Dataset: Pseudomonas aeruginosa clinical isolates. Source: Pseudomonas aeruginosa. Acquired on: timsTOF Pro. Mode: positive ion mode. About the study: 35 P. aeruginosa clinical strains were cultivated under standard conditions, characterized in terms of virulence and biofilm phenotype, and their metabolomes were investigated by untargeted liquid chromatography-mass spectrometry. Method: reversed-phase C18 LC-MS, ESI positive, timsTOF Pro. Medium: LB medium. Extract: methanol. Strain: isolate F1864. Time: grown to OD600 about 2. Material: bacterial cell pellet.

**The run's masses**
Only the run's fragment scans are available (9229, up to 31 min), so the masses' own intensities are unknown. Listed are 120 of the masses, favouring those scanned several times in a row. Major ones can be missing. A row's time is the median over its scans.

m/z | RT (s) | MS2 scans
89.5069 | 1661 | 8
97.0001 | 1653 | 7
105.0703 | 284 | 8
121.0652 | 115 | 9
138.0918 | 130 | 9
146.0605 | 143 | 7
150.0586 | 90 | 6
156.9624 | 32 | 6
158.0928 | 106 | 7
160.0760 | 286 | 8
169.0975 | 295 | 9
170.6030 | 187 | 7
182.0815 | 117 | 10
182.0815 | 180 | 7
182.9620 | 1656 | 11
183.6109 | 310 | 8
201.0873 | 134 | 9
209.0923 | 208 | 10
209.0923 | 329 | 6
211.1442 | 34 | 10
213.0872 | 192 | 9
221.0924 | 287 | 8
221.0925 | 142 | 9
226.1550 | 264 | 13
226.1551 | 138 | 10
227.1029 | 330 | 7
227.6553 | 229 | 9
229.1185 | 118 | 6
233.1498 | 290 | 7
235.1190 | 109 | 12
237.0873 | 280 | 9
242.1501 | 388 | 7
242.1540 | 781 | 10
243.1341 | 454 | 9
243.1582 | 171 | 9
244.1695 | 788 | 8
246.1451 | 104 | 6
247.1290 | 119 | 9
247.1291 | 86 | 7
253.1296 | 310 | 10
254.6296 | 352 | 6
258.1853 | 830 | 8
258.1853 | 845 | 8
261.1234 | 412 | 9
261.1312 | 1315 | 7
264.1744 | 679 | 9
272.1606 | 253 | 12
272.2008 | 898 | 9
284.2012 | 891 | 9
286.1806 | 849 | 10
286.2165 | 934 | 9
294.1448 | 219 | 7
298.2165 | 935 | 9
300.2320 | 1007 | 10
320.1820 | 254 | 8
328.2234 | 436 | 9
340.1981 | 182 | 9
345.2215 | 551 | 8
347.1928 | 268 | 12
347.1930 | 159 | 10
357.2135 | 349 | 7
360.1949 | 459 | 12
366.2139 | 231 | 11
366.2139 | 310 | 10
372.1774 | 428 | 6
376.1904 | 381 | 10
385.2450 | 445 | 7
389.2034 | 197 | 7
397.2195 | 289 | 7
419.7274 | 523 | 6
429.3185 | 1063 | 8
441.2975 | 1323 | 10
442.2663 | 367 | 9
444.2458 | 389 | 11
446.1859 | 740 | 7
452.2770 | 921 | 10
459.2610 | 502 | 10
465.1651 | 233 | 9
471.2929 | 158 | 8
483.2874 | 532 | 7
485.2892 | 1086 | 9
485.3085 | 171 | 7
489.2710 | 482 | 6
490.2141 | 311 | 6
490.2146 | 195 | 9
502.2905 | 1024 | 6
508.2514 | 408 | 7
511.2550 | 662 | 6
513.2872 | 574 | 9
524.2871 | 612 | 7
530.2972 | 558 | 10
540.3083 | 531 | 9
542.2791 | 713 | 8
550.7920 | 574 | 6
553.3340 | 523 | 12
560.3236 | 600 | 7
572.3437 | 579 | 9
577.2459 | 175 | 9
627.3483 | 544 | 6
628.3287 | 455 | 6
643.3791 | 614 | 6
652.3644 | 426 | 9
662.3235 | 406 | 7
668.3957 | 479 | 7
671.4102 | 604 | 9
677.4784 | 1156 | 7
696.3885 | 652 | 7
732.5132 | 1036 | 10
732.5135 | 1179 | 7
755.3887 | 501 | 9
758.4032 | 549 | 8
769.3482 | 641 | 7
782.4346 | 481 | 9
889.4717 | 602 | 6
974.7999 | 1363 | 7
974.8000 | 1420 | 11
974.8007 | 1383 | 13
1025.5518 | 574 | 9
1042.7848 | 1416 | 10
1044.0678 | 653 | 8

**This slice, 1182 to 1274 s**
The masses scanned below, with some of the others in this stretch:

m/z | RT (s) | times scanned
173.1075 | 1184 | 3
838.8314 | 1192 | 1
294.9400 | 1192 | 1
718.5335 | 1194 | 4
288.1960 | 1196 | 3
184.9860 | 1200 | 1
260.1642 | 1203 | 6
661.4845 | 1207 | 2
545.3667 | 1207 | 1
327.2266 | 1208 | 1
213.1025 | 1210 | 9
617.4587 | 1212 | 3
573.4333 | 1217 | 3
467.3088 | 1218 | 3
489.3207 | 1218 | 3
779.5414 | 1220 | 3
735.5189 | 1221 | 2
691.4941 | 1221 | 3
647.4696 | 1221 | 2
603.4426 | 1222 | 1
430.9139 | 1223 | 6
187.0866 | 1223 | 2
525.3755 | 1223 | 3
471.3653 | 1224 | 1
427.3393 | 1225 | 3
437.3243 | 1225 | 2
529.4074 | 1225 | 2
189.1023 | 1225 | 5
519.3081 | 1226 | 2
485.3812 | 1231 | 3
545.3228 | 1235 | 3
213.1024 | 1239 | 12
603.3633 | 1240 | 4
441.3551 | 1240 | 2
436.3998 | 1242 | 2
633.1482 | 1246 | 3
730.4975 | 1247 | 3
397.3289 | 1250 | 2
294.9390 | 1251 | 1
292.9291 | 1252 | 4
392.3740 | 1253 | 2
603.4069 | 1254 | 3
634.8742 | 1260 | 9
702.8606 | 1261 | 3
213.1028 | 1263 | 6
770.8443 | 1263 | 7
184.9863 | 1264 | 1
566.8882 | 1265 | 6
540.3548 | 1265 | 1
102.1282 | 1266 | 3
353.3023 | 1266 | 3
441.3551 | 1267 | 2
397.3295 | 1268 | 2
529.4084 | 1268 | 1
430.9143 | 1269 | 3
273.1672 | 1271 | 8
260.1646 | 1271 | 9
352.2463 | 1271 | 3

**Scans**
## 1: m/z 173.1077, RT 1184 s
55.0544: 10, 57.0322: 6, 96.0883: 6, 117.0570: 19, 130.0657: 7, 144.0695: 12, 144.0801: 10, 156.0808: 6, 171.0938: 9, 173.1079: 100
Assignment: Ion formula C11H13N2+; adduct and structure open. Confidence 0.93.
Peak formulas, by exact mass:
  m/z 55.0544 C4H7+ (C7H6N2 lost)
  m/z 117.0570 C8H7N+•
  m/z 130.0657 C9H8N+ (C2H5N lost)
  m/z 144.0801 C10H10N+ (CH3N lost)
  m/z 156.0808 C11H10N+ (NH3 lost)
  m/z 173.1079 C11H13N2+ (precursor)

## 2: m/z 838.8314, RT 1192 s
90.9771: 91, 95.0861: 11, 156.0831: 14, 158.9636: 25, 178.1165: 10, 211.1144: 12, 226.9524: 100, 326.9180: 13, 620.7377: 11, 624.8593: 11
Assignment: Low-mass fragments fit 95.0861 C7H11+.

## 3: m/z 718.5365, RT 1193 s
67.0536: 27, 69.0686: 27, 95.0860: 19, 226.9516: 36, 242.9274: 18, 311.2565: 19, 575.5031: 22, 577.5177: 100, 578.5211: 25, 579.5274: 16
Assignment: Lipid: PE 34:1 (C39H76NO8P, [M+H]+).
Peak formulas, by exact mass:
  m/z 67.0536 C5H7+
  m/z 95.0860 C7H11+
  m/z 575.5031 C37H67O4+
  m/z 577.5177 C37H69O4+ (C2H8NO4P lost)

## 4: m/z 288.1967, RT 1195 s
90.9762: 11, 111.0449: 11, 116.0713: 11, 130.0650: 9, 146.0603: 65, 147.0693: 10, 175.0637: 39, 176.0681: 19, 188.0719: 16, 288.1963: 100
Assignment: Ion formula C18H26NO2+; adduct and structure open. Confidence 1.00.
Peak formulas, by exact mass:
  m/z 111.0449 C6H7O2+ (C12H19N lost)
  m/z 116.0713 C5H10NO2+ (C13H16 lost)
  m/z 130.0650 C9H8N+ (C9H18O2 lost)
  m/z 146.0603 C9H8NO+ (C9H18O lost)
  m/z 175.0637 C10H9NO2+•
  m/z 188.0719 C11H10NO2+ (C7H16 lost)
  m/z 288.1963 C18H26NO2+ (precursor)

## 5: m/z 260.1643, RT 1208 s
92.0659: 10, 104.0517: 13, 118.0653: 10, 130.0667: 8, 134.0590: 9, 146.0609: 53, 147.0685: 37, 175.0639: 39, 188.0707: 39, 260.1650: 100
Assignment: Formula C16H21NO2, ion [M+H]+. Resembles 2-heptyl-3-hydroxy-4(1H)-Quinolone (CCCCCCCc1[nH]c2ccccc2c(=O)c1O) but not peak for peak; possibly an isomer.
Peak formulas, by exact mass:
  m/z 118.0653 C8H8N+ (C8H14O2 lost)
  m/z 146.0609 C9H8NO+ (C7H14O lost)
  m/z 147.0685 C9H9NO+•
  m/z 175.0639 C10H9NO2+•
  m/z 188.0707 C11H10NO2+ (C5H12 lost)
  m/z 260.1650 C16H22NO2+ (precursor)

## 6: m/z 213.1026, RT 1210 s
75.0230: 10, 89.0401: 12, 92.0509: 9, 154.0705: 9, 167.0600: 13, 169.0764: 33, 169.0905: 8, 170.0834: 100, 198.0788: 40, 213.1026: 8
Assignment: Ion C13H13N2O+, likely [M+H]+ of C13H12N2O; structure open. Confidence 0.92.
Peak formulas, by exact mass:
  m/z 167.0600 C11H7N2+ (C2H6O lost)
  m/z 169.0764 C11H9N2+ (C2H4O lost)
  m/z 170.0834 C11H10N2+•
  m/z 198.0788 C12H10N2O+•
  m/z 213.1026 C13H13N2O+ (precursor)

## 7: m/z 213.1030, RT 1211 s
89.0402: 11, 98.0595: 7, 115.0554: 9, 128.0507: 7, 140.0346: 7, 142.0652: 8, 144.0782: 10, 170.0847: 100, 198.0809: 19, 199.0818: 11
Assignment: Ion C13H13N2O+, likely [M+H]+ of C13H12N2O; structure open. Confidence 0.97.
Peak formulas, by exact mass:
  m/z 98.0595 C5H8NO+ (C8H5N lost)
  m/z 115.0554 C9H7+ (C4H6N2O lost)
  m/z 142.0652 C10H8N+ (C3H5NO lost)
  m/z 170.0847 C11H10N2+•
Candidates for C13H12N2O [M+H]+, with the chance of each:
  Harmine, COc1ccc2c(c1)[nH]c1c(C)nccc12, p=0.21
  6-Methoxyharman, COc1ccc2[nH]c3c(C)nccc3c2c1, p=0.08
  7-methoxy-1-methyl-2H-pyrido[3,4-b]indole, COc1ccc2c3cc[nH]c(C)c-3nc2c1, p=0.07
  none of these, p=0.64

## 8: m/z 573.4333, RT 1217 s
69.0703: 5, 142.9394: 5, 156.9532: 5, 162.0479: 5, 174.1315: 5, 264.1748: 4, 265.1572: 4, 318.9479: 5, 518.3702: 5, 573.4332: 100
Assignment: Best ion formula, uncertain: C30H62NaO8+. Another ion of the same compound would help confirm this.

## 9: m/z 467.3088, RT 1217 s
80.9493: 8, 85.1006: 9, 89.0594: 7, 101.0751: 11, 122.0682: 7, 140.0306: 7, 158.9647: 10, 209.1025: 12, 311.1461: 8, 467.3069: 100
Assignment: Low-mass fragments fit 89.0594 C4H9O2+, 85.1006 C6H13+.

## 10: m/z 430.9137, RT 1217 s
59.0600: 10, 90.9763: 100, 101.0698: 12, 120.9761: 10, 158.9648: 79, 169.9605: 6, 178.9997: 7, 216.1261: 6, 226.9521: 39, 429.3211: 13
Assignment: Reads as salt cluster ion. Confidence 0.84.

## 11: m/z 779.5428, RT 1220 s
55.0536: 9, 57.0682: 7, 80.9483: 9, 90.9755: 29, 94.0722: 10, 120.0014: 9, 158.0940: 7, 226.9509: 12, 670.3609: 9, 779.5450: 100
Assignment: Low-mass fragments fit 55.0536 C4H7+.

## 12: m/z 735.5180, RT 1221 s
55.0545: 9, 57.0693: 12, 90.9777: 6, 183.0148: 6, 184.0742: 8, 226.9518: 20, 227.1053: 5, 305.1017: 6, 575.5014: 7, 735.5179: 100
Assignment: Low-mass fragments fit 57.0693 C4H9+, 55.0545 C4H7+.

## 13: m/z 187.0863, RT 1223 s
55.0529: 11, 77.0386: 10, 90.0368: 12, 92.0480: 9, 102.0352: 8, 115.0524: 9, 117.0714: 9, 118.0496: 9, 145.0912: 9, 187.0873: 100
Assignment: Ion formula C11H11N2O+; adduct and structure open. A better scan would help confirm this.

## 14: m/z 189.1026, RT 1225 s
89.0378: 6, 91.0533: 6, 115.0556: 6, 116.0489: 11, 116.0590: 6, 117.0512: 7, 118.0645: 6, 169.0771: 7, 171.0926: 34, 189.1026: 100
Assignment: Ion C11H13N2O+, likely [M+H]+ of C11H12N2O; structure open. Confidence 0.99.
Peak formulas, by exact mass:
  m/z 89.0378 C7H5+ (C4H8N2O lost)
  m/z 116.0489 C8H6N+ (C3H7NO lost)
  m/z 118.0645 C8H8N+ (C3H5NO lost)
  m/z 171.0926 C11H11N2+ (H2O lost)
  m/z 189.1026 C11H13N2O+ (precursor)
Candidates for C11H12N2O [M+H]+, with the chance of each:
  (2,3-dimethylquinoxalin-5-yl)methanol, Cc1nc2cccc(CO)c2nc1C, p=0.06
  5-methyl-2,3-dihydroimidazo[1,2-b]isoindol-5-ol, CC1(O)c2ccccc2C2=NCCN21, p=0.05
  none of these, p=0.89

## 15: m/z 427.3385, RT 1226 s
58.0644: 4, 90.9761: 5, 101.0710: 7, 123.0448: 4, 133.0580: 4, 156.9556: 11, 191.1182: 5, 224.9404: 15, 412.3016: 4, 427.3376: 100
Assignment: Low-mass fragments fit 123.0448 C7H7O2+, 101.0710 C4H9N2O+, 58.0644 C3H8N+.

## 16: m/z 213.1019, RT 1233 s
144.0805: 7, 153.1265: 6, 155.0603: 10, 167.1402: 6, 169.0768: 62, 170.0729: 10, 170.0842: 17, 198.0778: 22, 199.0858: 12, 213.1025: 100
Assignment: Tentatively Harmine, COc1ccc2c(c1)[nH]c1c(C)nccc12 or a related isomer (C13H12N2O, [M+H]+). A better scan would help confirm this. Confidence 0.59.
Peak formulas, by exact mass:
  m/z 144.0805 C10H10N+ (C3H3NO lost)
  m/z 155.0603 C10H7N2+ (C3H6O lost)
  m/z 169.0768 C11H9N2+ (C2H4O lost)
  m/z 170.0729 C12H10O+•
  m/z 170.0842 C11H10N2+•
  m/z 213.1025 C13H13N2O+ (precursor)
Candidates for C13H12N2O [M+H]+, with the chance of each:
  Harmine, COc1ccc2c(c1)[nH]c1c(C)nccc12, p=0.39
  6-Methoxyharman, COc1ccc2[nH]c3c(C)nccc3c2c1, p=0.09
  none of these, p=0.52

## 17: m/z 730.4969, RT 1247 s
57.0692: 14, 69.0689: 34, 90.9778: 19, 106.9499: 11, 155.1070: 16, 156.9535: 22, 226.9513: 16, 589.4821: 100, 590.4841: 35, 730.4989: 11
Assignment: Low-mass fragments fit 155.1070 C9H15O2+, 57.0692 C4H9+.

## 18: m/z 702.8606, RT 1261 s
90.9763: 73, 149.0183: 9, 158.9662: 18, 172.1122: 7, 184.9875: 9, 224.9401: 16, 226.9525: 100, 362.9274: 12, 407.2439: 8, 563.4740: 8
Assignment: Reads as salt cluster ion. A better scan would help confirm this. Confidence 0.74.

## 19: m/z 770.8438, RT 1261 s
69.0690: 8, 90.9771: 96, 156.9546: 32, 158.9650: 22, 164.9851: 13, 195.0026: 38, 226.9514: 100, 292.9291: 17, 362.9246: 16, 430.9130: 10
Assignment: Likely salt cluster ion: C8H15O23P2Na10+. A better scan would help confirm this. Confidence 0.72.

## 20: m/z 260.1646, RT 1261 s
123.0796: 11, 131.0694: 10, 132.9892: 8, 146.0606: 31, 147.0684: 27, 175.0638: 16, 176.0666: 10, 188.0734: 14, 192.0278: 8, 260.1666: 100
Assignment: Ion C16H22NO2+, likely [M+H]+ of C16H21NO2; structure open. A better scan would help confirm this. Confidence 0.92.
Peak formulas, by exact mass:
  m/z 146.0606 C9H8NO+ (C7H14O lost)
  m/z 147.0684 C9H9NO+•
  m/z 175.0638 C10H9NO2+•
  m/z 260.1666 C16H22NO2+ (precursor)
Candidates for C16H21NO2 [M+H]+, with the chance of each:
  2-heptyl-3-hydroxy-4(1H)-Quinolone, CCCCCCCc1nc2ccccc2c(O)c1O, p=0.47
  none of these, p=0.53

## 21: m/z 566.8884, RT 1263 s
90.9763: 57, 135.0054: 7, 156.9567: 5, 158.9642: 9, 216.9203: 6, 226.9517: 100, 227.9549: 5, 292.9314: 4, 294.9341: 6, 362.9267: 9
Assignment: Reads as salt cluster ion. Confidence 0.80.

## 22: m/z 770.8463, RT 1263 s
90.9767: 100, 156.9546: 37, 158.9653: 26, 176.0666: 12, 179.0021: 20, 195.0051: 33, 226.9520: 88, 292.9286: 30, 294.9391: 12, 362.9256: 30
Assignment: Reads as salt cluster ion. A better scan would help confirm this. Confidence 0.72.

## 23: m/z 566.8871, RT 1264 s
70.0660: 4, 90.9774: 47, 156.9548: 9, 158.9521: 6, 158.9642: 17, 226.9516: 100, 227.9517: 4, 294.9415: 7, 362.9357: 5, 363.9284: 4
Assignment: Reads as salt cluster ion. Confidence 0.80.

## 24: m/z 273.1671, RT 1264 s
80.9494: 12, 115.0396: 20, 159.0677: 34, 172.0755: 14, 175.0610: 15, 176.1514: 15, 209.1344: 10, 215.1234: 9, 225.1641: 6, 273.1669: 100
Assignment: Mass differences fit CH4S to 225.1641.

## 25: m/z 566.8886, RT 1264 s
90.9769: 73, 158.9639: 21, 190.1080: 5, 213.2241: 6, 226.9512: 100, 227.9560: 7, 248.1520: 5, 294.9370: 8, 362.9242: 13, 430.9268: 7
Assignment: Reads as salt cluster ion. Confidence 0.80.

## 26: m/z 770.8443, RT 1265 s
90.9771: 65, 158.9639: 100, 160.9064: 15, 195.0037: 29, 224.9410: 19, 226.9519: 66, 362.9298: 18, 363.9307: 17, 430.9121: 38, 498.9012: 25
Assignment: Likely salt cluster ion: C8H15O23P2Na10+. A better scan would help confirm this. Confidence 0.71.

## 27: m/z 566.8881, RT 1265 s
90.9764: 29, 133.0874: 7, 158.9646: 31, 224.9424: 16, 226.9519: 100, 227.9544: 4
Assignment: Reads as salt cluster ion. Confidence 0.80.

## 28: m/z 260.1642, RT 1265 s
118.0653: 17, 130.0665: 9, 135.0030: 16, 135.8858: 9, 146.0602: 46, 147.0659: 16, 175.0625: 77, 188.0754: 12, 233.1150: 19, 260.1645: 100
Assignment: Tentatively 2-heptyl-3-hydroxy-4(1H)-Quinolone, CCCCCCCc1nc2ccccc2c(O)c1O or a related isomer (C16H21NO2, [M+H]+). Confidence 0.55.
Peak formulas, by exact mass:
  m/z 118.0653 C8H8N+ (C8H14O2 lost)
  m/z 146.0602 C9H8NO+ (C7H14O lost)
  m/z 175.0625 C10H9NO2+•
  m/z 260.1645 C16H22NO2+ (precursor)
Candidates for C16H21NO2 [M+H]+, with the chance of each:
  2-heptyl-3-hydroxy-4(1H)-Quinolone, CCCCCCCc1nc2ccccc2c(O)c1O, p=0.18
  none of these, p=0.82

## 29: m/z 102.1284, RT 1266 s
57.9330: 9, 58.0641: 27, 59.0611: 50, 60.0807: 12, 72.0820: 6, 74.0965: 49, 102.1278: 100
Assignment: Ion formula C6H16N+; adduct and structure open. A better scan would help confirm this.

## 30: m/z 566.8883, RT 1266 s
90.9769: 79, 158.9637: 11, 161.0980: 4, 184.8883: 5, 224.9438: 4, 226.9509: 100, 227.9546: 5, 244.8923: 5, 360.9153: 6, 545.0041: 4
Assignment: Reads as salt cluster ion. Confidence 0.80.

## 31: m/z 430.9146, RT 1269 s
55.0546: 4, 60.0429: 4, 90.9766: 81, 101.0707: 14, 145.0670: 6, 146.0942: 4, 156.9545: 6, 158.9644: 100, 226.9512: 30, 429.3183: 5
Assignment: Reads as salt cluster ion. Confidence 0.80.

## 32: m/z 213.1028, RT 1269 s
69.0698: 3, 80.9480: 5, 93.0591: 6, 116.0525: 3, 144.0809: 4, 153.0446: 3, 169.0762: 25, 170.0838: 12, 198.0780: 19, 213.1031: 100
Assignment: [M+H]+ of C13H12N2O, probably Harmine, COc1ccc2c(c1)[nH]c1c(C)nccc12. Confidence 0.82. Likely class: Harmala alkaloids. A better scan would help confirm this.
Peak formulas, by exact mass:
  m/z 69.0698 C5H9+ (C8H4N2O lost)
  m/z 144.0809 C10H10N+ (C3H3NO lost)
  m/z 169.0762 C11H9N2+ (C2H4O lost)
  m/z 170.0838 C11H10N2+•
  m/z 213.1031 C13H13N2O+ (precursor)
Candidates for C13H12N2O [M+H]+, with the chance of each:
  Harmine, COc1ccc2c(c1)[nH]c1c(C)nccc12, p=0.82
  none of these, p=0.18

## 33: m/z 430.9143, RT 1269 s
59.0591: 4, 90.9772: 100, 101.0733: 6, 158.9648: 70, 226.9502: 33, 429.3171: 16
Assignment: Reads as salt cluster ion. Confidence 0.84.

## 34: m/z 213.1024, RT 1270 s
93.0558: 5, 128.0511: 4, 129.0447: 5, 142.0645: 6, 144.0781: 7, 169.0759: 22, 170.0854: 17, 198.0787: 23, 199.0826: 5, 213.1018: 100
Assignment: Ion C13H13N2O+, likely [M+H]+ of C13H12N2O; structure open. A better scan would help confirm this. Confidence 0.91.
Peak formulas, by exact mass:
  m/z 129.0447 C8H5N2+ (C5H8O lost)
  m/z 142.0645 C10H8N+ (C3H5NO lost)
  m/z 169.0759 C11H9N2+ (C2H4O lost)
  m/z 198.0787 C12H10N2O+•
  m/z 213.1018 C13H13N2O+ (precursor)
Candidates for C13H12N2O [M+H]+, with the chance of each:
  Harmine, COc1ccc2c(c1)[nH]c1c(C)nccc12, p=0.32
  6-Methoxyharman, COc1ccc2[nH]c3c(C)nccc3c2c1, p=0.07
  7-methoxy-1-methyl-2H-pyrido[3,4-b]indole, COc1ccc2c3cc[nH]c(C)c-3nc2c1, p=0.06
  none of these, p=0.55

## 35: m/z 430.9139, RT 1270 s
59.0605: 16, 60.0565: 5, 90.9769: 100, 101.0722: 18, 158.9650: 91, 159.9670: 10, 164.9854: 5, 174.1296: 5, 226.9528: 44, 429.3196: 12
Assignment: Reads as salt cluster ion. Confidence 0.84.

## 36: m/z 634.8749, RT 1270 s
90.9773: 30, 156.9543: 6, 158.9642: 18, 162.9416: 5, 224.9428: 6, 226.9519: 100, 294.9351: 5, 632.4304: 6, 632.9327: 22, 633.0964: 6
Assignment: Reads as salt cluster ion. Confidence 0.80.

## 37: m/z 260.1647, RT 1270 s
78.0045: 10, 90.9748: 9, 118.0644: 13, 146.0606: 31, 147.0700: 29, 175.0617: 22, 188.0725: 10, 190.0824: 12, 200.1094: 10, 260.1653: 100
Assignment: Tentatively 2-heptyl-3-hydroxy-4(1H)-Quinolone, CCCCCCCc1nc2ccccc2c(O)c1O (C16H21NO2, [M+H]+).

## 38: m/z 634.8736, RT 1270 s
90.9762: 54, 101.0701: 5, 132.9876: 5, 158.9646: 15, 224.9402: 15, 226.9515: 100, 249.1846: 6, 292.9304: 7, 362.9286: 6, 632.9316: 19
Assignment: Reads as salt cluster ion. Confidence 0.80.

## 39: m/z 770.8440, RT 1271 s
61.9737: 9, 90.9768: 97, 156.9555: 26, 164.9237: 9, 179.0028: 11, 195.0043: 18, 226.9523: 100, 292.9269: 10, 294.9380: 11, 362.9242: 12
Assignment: Likely salt cluster ion: C8H15O23P2Na10+. Confidence 0.74.

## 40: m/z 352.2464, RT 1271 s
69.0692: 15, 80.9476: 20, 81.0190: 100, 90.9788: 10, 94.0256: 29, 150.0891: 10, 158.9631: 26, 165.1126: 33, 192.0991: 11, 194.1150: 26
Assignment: Ion C18H35NNaO4+, likely [M+Na]+ of C18H35NO4; structure open. Confidence 0.72.
Peak formulas, by exact mass:
  m/z 69.0692 C5H9+
  m/z 94.0256 C3H5NNaO+
  m/z 150.0891 C7H13NNaO+
  m/z 165.1126 C7H17O4+ (C11H18NNa lost)
  m/z 192.0991 C9H15NNaO2+ (C9H20O2 lost)
  m/z 194.1150 C9H17NNaO2+ (C9H18O2 lost)
Candidates for C18H35NO4 [M+Na]+, with the chance of each:
  CCCCCCCCC1OOC(CCCCCCCC(N)=O)O1 (in silico), p=0.19
  none of these, p=0.81

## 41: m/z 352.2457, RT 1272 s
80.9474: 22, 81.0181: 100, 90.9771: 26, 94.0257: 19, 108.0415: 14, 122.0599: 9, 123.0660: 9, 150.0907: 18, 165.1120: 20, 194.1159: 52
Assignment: Ion C18H35NNaO4+, likely [M+Na]+ of C18H35NO4; structure open. Confidence 0.73.
Peak formulas, by exact mass:
  m/z 94.0257 C3H5NNaO+
  m/z 108.0415 C4H7NNaO+
  m/z 122.0599 C7H8NO+
  m/z 123.0660 C4H11O4+
  m/z 150.0907 C9H12NO+
  m/z 165.1120 C7H17O4+ (C11H18NNa lost)
  m/z 194.1159 C9H17NNaO2+ (C9H18O2 lost)
Candidates for C18H35NO4 [M+Na]+, with the chance of each:
  CCCCCCCCC1OOC(CCCCCCCC(N)=O)O1 (in silico), p=0.18
  none of these, p=0.82

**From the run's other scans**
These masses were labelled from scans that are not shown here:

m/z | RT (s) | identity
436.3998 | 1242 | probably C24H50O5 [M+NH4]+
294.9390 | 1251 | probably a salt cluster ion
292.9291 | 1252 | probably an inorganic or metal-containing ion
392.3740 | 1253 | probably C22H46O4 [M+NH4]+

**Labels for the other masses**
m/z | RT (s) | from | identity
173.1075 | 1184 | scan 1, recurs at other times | C11H13N2+ (perhaps background, or a peak's tail)
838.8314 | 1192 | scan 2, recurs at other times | unlabelled (perhaps background, or a peak's tail)
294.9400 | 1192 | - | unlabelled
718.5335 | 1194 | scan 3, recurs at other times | PE 34:1, C39H76NO8P [M+H]+ (perhaps background, or a peak's tail)
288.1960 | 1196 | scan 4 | C18H26NO2+
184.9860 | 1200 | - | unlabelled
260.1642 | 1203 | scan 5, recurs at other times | tentatively 2-heptyl-3-hydroxy-4(1H)-Quinolone or an isomer, C16H21NO2 [M+H]+ (perhaps background, or a peak's tail)
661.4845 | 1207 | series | likely an ethoxylated polymer, in a series 44.026 Da apart in neutral mass
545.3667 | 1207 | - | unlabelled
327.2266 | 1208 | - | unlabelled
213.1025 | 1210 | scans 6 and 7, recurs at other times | probably C13H12N2O [M+H]+ (perhaps background, or a peak's tail)
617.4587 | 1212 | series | likely an ethoxylated polymer, in a series 44.026 Da apart in neutral mass
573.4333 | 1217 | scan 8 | tentatively C30H62NaO8+, in a PEG-type series, so probably a contaminant
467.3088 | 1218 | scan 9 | unlabelled
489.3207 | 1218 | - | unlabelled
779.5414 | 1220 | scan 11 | unlabelled
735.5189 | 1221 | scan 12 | unlabelled
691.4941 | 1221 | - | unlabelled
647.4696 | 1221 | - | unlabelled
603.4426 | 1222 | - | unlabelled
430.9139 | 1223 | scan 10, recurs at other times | probably a salt cluster ion (perhaps background, or a peak's tail)
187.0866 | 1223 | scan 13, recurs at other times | probably C11H11N2O+ (perhaps background, or a peak's tail)
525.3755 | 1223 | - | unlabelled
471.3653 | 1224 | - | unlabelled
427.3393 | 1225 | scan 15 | unlabelled
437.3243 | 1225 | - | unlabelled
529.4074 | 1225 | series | likely an ethoxylated polymer, in a series 44.026 Da apart in neutral mass
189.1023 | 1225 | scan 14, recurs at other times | probably C11H12N2O [M+H]+ (perhaps background, or a peak's tail)
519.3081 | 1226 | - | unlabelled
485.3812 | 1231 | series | likely an ethoxylated polymer, in a series 44.026 Da apart in neutral mass
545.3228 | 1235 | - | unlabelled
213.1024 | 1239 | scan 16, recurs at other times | tentatively Harmine or an isomer, C13H12N2O [M+H]+ (perhaps background, or a peak's tail)
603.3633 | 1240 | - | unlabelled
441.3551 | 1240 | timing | probably [M+Na]+ of the molecule that gives 436.3998 (C24H50O5)
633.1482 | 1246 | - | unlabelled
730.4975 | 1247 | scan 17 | unlabelled
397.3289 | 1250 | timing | probably [M+Na]+ of the molecule that gives 392.3740 (C22H46O4)
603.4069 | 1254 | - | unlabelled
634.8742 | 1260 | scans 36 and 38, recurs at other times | probably a salt cluster ion (perhaps background, or a peak's tail)
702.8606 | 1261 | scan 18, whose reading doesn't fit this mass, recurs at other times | unlabelled (perhaps background, or a peak's tail)
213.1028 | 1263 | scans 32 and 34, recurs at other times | likely Harmine, C13H12N2O [M+H]+ (perhaps background, or a peak's tail)
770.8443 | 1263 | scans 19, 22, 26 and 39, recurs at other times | probably a salt cluster ion (perhaps background, or a peak's tail)
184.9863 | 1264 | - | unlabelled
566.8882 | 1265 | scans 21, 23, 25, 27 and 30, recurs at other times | probably a salt cluster ion (perhaps background, or a peak's tail)
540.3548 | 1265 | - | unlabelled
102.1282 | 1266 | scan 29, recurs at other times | probably C6H16N+ (perhaps background, or a peak's tail)
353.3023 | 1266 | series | likely an ethoxylated polymer, in a series 44.026 Da apart in neutral mass
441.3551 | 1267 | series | likely an ethoxylated polymer, in a series 44.026 Da apart in neutral mass
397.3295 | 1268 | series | likely an ethoxylated polymer, in a series 44.026 Da apart in neutral mass
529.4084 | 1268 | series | likely an ethoxylated polymer, in a series 44.026 Da apart in neutral mass
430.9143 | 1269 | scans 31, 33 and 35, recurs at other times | probably a salt cluster ion (perhaps background, or a peak's tail)
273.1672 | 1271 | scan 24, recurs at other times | unlabelled (perhaps background, or a peak's tail)
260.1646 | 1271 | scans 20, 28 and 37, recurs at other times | tentatively 2-heptyl-3-hydroxy-4(1H)-Quinolone or an isomer, C16H21NO2 [M+H]+ (perhaps background, or a peak's tail)
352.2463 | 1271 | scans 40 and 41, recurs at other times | probably C18H35NO4 [M+Na]+ (perhaps background, or a peak's tail)

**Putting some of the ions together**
- At 1242 s, 2 masses probably come from one molecule, C24H50O5: 436.3998 [M+NH4]+ and 441.3551 [M+Na]+.
- At 1253 s, 2 masses probably come from one molecule, C22H46O4: 392.3740 [M+NH4]+ and 397.3289 [M+Na]+.